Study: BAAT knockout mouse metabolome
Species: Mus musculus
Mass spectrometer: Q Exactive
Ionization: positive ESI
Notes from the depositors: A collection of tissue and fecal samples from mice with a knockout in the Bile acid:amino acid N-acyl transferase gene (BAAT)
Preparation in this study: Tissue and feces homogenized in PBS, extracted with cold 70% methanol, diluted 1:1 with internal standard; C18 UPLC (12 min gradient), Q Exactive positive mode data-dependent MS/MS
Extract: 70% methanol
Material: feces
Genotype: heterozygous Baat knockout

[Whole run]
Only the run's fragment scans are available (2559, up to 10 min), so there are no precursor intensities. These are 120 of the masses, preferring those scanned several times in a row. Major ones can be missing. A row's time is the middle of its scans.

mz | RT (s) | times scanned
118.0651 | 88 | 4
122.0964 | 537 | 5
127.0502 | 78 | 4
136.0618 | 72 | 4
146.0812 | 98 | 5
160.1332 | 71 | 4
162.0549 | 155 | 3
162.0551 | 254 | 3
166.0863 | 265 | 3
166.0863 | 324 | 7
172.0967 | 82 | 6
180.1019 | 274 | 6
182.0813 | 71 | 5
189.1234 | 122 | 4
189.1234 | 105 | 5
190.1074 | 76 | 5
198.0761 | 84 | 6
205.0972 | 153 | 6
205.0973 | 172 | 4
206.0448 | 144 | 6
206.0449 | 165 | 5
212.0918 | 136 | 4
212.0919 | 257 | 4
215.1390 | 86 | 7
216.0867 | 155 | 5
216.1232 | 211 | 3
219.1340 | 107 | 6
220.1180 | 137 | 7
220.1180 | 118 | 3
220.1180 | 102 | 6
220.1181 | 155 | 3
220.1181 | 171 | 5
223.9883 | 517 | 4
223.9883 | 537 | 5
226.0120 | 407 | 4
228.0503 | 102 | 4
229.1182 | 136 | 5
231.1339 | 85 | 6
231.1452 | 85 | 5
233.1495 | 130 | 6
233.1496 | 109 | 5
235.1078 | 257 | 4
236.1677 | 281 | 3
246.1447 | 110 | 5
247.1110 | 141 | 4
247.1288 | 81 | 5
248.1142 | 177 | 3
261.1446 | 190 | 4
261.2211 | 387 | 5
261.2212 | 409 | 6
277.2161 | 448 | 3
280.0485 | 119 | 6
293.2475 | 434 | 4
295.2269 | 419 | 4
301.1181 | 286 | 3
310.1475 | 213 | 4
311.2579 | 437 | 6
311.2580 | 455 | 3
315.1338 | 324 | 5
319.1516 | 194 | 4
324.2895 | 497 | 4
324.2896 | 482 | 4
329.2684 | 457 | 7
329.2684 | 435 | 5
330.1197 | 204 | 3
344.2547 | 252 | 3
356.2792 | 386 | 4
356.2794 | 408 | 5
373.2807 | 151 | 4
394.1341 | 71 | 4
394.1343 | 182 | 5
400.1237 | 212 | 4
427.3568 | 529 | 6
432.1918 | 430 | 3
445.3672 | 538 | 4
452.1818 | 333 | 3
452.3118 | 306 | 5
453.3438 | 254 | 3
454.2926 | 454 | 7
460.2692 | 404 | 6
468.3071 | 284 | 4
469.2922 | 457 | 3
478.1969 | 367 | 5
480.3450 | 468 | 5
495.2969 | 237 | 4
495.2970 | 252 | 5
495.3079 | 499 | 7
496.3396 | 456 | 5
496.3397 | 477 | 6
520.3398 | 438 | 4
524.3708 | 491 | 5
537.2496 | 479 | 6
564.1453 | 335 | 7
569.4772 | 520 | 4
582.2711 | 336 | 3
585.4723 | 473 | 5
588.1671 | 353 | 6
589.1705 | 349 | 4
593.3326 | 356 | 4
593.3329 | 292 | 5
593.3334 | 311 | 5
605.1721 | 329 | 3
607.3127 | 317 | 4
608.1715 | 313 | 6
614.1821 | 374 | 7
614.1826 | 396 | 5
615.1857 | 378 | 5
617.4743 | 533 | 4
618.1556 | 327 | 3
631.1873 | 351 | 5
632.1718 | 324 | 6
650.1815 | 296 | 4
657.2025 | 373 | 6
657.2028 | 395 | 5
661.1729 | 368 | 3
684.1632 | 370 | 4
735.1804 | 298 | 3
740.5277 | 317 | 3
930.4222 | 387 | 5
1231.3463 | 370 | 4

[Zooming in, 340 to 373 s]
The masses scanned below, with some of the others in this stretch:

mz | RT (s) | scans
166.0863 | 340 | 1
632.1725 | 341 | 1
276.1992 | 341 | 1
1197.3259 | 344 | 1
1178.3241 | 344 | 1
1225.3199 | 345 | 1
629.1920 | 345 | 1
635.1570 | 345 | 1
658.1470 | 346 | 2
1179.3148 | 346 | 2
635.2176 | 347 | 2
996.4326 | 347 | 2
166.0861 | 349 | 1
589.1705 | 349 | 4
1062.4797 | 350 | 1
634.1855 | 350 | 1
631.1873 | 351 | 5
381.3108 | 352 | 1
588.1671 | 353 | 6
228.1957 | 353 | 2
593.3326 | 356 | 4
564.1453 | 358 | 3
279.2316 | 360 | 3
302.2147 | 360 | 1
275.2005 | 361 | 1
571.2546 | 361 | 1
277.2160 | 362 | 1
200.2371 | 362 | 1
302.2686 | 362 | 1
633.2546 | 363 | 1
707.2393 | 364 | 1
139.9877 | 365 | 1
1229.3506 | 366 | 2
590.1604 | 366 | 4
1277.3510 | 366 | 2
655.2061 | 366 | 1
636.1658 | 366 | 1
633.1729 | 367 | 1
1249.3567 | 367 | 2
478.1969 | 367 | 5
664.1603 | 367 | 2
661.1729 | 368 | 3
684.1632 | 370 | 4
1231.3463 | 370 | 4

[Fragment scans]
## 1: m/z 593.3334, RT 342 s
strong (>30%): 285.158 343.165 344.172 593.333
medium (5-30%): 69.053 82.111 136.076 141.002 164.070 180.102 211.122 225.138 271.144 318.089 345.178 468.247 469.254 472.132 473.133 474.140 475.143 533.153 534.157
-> Ion C33H45N4O6+, likely [M+H]+ of C33H44N4O6; structure open. (p = 0.70).
Assigned peaks:
136.076 C8H10NO+
164.070 C9H10NO2+
180.102 C10H14NO2+
211.122 C14H15N2+
225.138 C15H17N2+
271.144 C16H19N2O2+
343.165 C19H23N2O4+
344.172 C19H24N2O4+•
593.333 C33H45N4O6+ precursor
Candidates for C33H44N4O6 [M+H]+, with the chance of each:
CCC1=C(C)C(CC2=NC(=Cc3[nH]c(CC4NC(=O)C(C)C4CC)c(C)c3CCC(=O)O)C(CCC(=O)O)=C2C)NC1=O (in silico), p=17%
something else, p=83%

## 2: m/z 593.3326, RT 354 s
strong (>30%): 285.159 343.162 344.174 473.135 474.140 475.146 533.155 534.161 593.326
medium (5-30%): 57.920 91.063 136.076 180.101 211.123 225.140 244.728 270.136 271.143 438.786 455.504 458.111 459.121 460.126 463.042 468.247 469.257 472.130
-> Tentative composition C33H45N4O6+. This scan alone may not settle the call.

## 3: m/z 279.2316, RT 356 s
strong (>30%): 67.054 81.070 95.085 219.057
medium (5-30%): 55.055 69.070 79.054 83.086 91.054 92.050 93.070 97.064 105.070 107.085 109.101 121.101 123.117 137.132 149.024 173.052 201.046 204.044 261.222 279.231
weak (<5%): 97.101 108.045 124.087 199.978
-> Ion formula C18H31O2+; adduct and structure open. (p = 1.00).
Assigned peaks:
55.055 C4H7+
67.054 C5H7+
69.070 C5H9+
79.054 C6H7+
81.070 C6H9+ loss of C12H22O2
83.086 C6H11+ loss of C12H20O2
91.054 C7H7+ loss of C11H24O2
93.070 C7H9+ loss of C11H22O2
95.085 C7H11+ loss of C11H20O2
97.064 C6H9O+ loss of C12H22O
97.101 C7H13+ loss of C11H18O2
105.070 C8H9+ loss of C10H22O2
107.085 C8H11+ loss of C10H20O2
109.101 C8H13+ loss of C10H18O2
121.101 C9H13+ loss of C9H18O2
123.117 C9H15+ loss of C9H16O2
137.132 C10H17+ loss of C8H14O2
261.222 C18H29O+ loss of H2O
279.231 C18H31O2+ precursor

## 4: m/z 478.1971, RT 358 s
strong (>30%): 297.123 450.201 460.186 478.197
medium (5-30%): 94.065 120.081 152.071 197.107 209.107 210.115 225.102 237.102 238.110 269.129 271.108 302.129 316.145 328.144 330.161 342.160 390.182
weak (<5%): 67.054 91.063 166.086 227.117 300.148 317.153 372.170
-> Ion formula C26H28N3O6+; adduct and structure open. (p = 0.99). Class: Tetrapyrroles and derivatives.
Assigned peaks:
67.054 C5H7+
94.065 C6H8N+
120.081 C8H10N+
152.071 C8H10NO2+
166.086 C9H12NO2+
197.107 C13H13N2+
209.107 C14H13N2+
225.102 C14H13N2O+
227.117 C14H15N2O+
237.102 C15H13N2O+
238.110 C15H14N2O+•
269.129 C16H17N2O2+
271.108 C15H15N2O3+
297.123 C17H17N2O3+ loss of C9H11NO3
300.148 C20H18N3+ loss of C6H10O6
302.129 C19H16N3O+ loss of C7H12O5
316.145 C20H18N3O+ loss of C6H10O5
317.153 C22H21O2+ loss of C4H7N3O4
328.144 C21H18N3O+ loss of C5H10O5
342.160 C22H20N3O+ loss of C4H8O5
372.170 C23H22N3O2+ loss of C3H6O4
450.201 C25H28N3O5+ loss of CO
460.186 C26H26N3O5+ loss of H2O
478.197 C26H28N3O6+ precursor

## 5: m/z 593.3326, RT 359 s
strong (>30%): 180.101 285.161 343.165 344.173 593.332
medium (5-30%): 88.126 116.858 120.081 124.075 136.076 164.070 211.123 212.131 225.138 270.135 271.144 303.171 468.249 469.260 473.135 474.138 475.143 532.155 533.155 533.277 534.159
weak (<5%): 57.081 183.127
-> Tentative composition C33H45N4O6+. (p = 0.74).
Assigned peaks:
120.081 C8H10N+
124.075 C7H10NO+
136.076 C8H10NO+
164.070 C9H10NO2+
180.101 C10H14NO2+
211.123 C14H15N2+
225.138 C15H17N2+
271.144 C16H19N2O2+
285.161 C17H21N2O2+
303.171 C17H23N2O3+
343.165 C19H23N2O4+
344.173 C19H24N2O4+•
468.249 C26H34N3O5+ loss of C7H11NO
469.260 C28H37O6+ loss of C5H8N4
533.277 C30H37N4O5+ loss of C3H8O
593.332 C33H45N4O6+ precursor
Candidates for C33H44N4O6 [M+H]+, with the chance of each:
CCC1=C(C)C(CC2=NC(=Cc3[nH]c(CC4NC(=O)C(C)C4CC)c(C)c3CCC(=O)O)C(CCC(=O)O)=C2C)NC1=O (in silico), p=17%
something else, p=83%

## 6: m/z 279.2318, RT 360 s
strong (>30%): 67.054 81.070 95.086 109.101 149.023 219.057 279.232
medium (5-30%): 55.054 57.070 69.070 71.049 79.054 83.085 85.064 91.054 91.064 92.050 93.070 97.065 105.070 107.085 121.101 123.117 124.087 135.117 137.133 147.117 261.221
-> Ion formula C18H31O2+; adduct and structure open. (p = 1.00). Class: Fatty Acyls.
Assigned peaks:
55.054 C4H7+
57.070 C4H9+
67.054 C5H7+
69.070 C5H9+
71.049 C4H7O+
79.054 C6H7+
81.070 C6H9+ loss of C12H22O2
83.085 C6H11+ loss of C12H20O2
85.064 C5H9O+ loss of C13H22O
91.054 C7H7+ loss of C11H24O2
93.070 C7H9+ loss of C11H22O2
95.086 C7H11+ loss of C11H20O2
97.065 C6H9O+ loss of C12H22O
105.070 C8H9+ loss of C10H22O2
107.085 C8H11+ loss of C10H20O2
109.101 C8H13+ loss of C10H18O2
121.101 C9H13+ loss of C9H18O2
123.117 C9H15+ loss of C9H16O2
135.117 C10H15+ loss of C8H16O2
137.133 C10H17+ loss of C8H14O2
147.117 C11H15+ loss of C7H16O2
261.221 C18H29O+ loss of H2O
279.232 C18H31O2+ precursor

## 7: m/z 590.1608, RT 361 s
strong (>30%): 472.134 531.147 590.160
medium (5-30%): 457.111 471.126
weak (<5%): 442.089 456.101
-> Candidate ion formulas, none certain: C26H28N3O13+, score 0.22.

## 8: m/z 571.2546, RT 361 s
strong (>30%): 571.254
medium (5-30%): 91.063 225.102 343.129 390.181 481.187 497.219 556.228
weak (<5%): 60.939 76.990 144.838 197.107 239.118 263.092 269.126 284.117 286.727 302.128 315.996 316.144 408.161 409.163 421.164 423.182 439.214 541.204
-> Tentative composition C32H35N4O6+. (p = 0.52).
Assigned peaks:
197.107 C13H13N2+
225.102 C14H13N2O+
239.118 C15H15N2O+
269.126 C13H19NO5+•
284.117 C19H14N3+
302.128 C19H16N3O+
316.144 C20H18N3O+
343.129 C18H19N2O5+
390.181 C23H24N3O3+ loss of C9H11NO3
408.161 C27H22NO3+ loss of C5H13N3O3
421.164 C25H25O6+ loss of C7H10N4
481.187 C28H25N4O4+ loss of C4H10O2
497.219 C29H29N4O4+ loss of C3H6O2
571.254 C32H35N4O6+ precursor

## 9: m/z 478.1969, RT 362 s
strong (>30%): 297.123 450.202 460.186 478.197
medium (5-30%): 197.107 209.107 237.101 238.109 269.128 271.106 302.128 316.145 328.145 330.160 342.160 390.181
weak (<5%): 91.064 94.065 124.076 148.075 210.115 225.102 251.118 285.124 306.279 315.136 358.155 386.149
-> Ion formula C26H28N3O6+; adduct and structure open. (p = 0.99). Class: Tetrapyrroles and derivatives.
Assigned peaks:
94.065 C6H8N+
124.076 C7H10NO+
148.075 C9H10NO+
197.107 C13H13N2+
209.107 C14H13N2+
225.102 C14H13N2O+
237.101 C15H13N2O+
238.109 C15H14N2O+•
251.118 C16H15N2O+
269.128 C16H17N2O2+
271.106 C12H17NO6+•
285.124 C16H17N2O3+ loss of C10H11NO3
297.123 C17H17N2O3+ loss of C9H11NO3
302.128 C19H16N3O+ loss of C7H12O5
316.145 C20H18N3O+ loss of C6H10O5
328.145 C21H18N3O+ loss of C5H10O5
330.160 C21H20N3O+ loss of C5H8O5
342.160 C22H20N3O+ loss of C4H8O5
358.155 C22H20N3O2+ loss of C4H8O4
386.149 C23H20N3O3+ loss of C3H8O3
390.181 C23H24N3O3+ loss of C3H4O3
450.202 C25H28N3O5+ loss of CO
460.186 C26H26N3O5+ loss of H2O
478.197 C26H28N3O6+ precursor

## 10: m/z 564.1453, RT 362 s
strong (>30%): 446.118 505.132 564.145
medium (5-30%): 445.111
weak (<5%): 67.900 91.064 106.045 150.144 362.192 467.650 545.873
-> Candidate ion formulas, none certain: C31H27NNaO6S+, score 0.09.

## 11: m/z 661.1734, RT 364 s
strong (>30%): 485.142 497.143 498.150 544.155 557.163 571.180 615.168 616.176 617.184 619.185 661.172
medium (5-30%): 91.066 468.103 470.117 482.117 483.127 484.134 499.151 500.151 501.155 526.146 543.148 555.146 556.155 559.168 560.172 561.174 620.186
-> Precursor loses CO2 to 617.184, CH2O2 to 615.168, C6H8O6 to 485.142.

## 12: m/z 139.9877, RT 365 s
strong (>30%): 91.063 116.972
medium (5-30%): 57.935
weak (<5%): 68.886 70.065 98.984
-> Likely inorganic or metal-containing ion. This scan alone may not settle the call. (p = 0.78)

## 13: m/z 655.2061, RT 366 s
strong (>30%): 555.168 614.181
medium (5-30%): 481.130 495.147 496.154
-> Not annotated.

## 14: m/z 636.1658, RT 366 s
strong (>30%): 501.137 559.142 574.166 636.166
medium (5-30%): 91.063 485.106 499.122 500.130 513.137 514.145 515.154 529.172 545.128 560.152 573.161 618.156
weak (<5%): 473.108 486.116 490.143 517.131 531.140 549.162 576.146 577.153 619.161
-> Precursor loses H2O to 618.156. Candidate ion formulas, none certain: C27H33ClF2NO12+, score 0.50.

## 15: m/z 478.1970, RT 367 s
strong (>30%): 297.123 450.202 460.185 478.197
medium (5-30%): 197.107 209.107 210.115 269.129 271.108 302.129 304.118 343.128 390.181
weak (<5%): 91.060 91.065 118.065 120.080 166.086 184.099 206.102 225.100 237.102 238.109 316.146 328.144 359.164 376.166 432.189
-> Ion formula C26H28N3O6+; adduct and structure open. (p = 0.99). Class: Tetrapyrroles and derivatives.
Assigned peaks:
118.065 C8H8N+
120.080 C8H10N+
166.086 C9H12NO2+
197.107 C13H13N2+
206.102 C8H16NO5+
209.107 C14H13N2+
210.115 C14H14N2+•
225.100 C11H15NO4+•
237.102 C15H13N2O+
238.109 C15H14N2O+•
269.129 C16H17N2O2+
271.108 C15H15N2O3+
297.123 C17H17N2O3+ loss of C9H11NO3
302.129 C19H16N3O+ loss of C7H12O5
304.118 C16H18NO5+ loss of C10H10N2O
328.144 C21H18N3O+ loss of C5H10O5
343.128 C18H19N2O5+ loss of C8H9NO
359.164 C24H23O3+ loss of C2H5N3O3
376.166 C22H22N3O3+ loss of C4H6O3
390.181 C23H24N3O3+ loss of C3H4O3
450.202 C25H28N3O5+ loss of CO
460.185 C26H26N3O5+ loss of H2O
478.197 C26H28N3O6+ precursor

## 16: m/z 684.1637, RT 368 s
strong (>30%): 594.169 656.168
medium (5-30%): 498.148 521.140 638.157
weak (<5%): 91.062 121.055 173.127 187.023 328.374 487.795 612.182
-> Precursor loses CO to 656.168, CH2O2 to 638.157.

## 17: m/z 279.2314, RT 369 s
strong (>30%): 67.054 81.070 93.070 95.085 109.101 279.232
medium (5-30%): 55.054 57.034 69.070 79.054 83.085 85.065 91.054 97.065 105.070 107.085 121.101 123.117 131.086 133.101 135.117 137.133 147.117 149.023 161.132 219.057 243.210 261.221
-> Ion formula C18H31O2+; adduct and structure open. (p = 1.00). Class: Fatty Acyls.
Assigned peaks:
55.054 C4H7+
57.034 C3H5O+
67.054 C5H7+
69.070 C5H9+
79.054 C6H7+
81.070 C6H9+ loss of C12H22O2
83.085 C6H11+ loss of C12H20O2
85.065 C5H9O+ loss of C13H22O
91.054 C7H7+ loss of C11H24O2
93.070 C7H9+ loss of C11H22O2
95.085 C7H11+ loss of C11H20O2
97.065 C6H9O+ loss of C12H22O
105.070 C8H9+ loss of C10H22O2
107.085 C8H11+ loss of C10H20O2
109.101 C8H13+ loss of C10H18O2
121.101 C9H13+ loss of C9H18O2
123.117 C9H15+ loss of C9H16O2
131.086 C10H11+
133.101 C10H13+ loss of C8H18O2
135.117 C10H15+ loss of C8H16O2
137.133 C10H17+ loss of C8H14O2
147.117 C11H15+ loss of C7H16O2
161.132 C12H17+ loss of C6H14O2
243.210 C18H27+ loss of 2 H2O
261.221 C18H29O+ loss of H2O
279.232 C18H31O2+ precursor

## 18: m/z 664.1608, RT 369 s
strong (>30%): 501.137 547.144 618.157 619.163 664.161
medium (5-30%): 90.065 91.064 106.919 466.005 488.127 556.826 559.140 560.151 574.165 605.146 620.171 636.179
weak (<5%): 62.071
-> Precursor loses CO2 to 620.171, CH2O2 to 618.157, C6H8O6 to 488.127. Candidate ion formulas, none certain: C28H30N3O16+, score 0.23.

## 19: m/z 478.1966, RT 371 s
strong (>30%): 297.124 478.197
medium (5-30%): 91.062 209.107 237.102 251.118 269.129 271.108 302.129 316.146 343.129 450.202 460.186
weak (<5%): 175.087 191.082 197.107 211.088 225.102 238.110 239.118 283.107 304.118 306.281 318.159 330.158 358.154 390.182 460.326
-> Ion formula C26H28N3O6+; adduct and structure open. (p = 0.99).
Assigned peaks:
175.087 C10H11N2O+
191.082 C10H11N2O2+
197.107 C13H13N2+
209.107 C14H13N2+
225.102 C14H13N2O+
237.102 C15H13N2O+
238.110 C15H14N2O+•
239.118 C15H15N2O+
251.118 C16H15N2O+
269.129 C16H17N2O2+
271.108 C15H15N2O3+
283.107 C16H15N2O3+ loss of C10H13NO3
297.124 C17H17N2O3+ loss of C9H11NO3
302.129 C19H16N3O+ loss of C7H12O5
304.118 C16H18NO5+ loss of C10H10N2O
316.146 C22H20O2+•
330.158 C18H22N2O4+•
343.129 C18H19N2O5+ loss of C8H9NO
358.154 C22H20N3O2+ loss of C4H8O4
390.182 C23H24N3O3+ loss of C3H4O3
450.202 C25H28N3O5+ loss of CO
460.186 C26H26N3O5+ loss of H2O
478.197 C26H28N3O6+ precursor

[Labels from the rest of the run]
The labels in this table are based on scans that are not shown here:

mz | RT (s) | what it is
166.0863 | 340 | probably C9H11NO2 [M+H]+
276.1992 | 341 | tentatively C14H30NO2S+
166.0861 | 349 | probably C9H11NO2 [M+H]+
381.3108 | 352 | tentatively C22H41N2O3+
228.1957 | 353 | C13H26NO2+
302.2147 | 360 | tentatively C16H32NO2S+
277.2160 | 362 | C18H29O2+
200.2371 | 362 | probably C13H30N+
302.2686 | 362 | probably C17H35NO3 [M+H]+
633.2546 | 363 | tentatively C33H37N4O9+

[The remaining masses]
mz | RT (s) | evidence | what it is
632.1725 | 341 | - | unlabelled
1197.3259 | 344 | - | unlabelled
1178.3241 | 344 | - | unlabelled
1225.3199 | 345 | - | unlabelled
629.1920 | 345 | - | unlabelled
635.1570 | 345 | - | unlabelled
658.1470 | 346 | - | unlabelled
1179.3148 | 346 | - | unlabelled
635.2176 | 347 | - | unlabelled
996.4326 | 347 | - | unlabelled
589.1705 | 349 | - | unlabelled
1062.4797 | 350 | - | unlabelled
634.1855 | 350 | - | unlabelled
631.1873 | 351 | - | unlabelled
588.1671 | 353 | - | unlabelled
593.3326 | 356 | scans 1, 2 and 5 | probably C33H44N4O6 [M+H]+
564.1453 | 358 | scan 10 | unlabelled
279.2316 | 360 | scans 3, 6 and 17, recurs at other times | C18H31O2+ (perhaps background, or a peak's tail)
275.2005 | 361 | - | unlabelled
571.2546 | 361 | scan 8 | tentatively C32H35N4O6+
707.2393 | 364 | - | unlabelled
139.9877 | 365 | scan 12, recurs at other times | probably an inorganic or metal-containing ion (perhaps background, or a peak's tail)
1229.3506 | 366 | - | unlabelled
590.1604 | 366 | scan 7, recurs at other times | unlabelled (perhaps background, or a peak's tail)
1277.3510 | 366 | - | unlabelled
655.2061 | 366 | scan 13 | unlabelled
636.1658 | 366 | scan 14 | unlabelled
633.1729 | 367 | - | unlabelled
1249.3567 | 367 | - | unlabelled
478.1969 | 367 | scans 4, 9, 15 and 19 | C26H28N3O6+
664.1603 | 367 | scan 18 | unlabelled
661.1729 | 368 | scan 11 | unlabelled
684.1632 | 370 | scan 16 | unlabelled
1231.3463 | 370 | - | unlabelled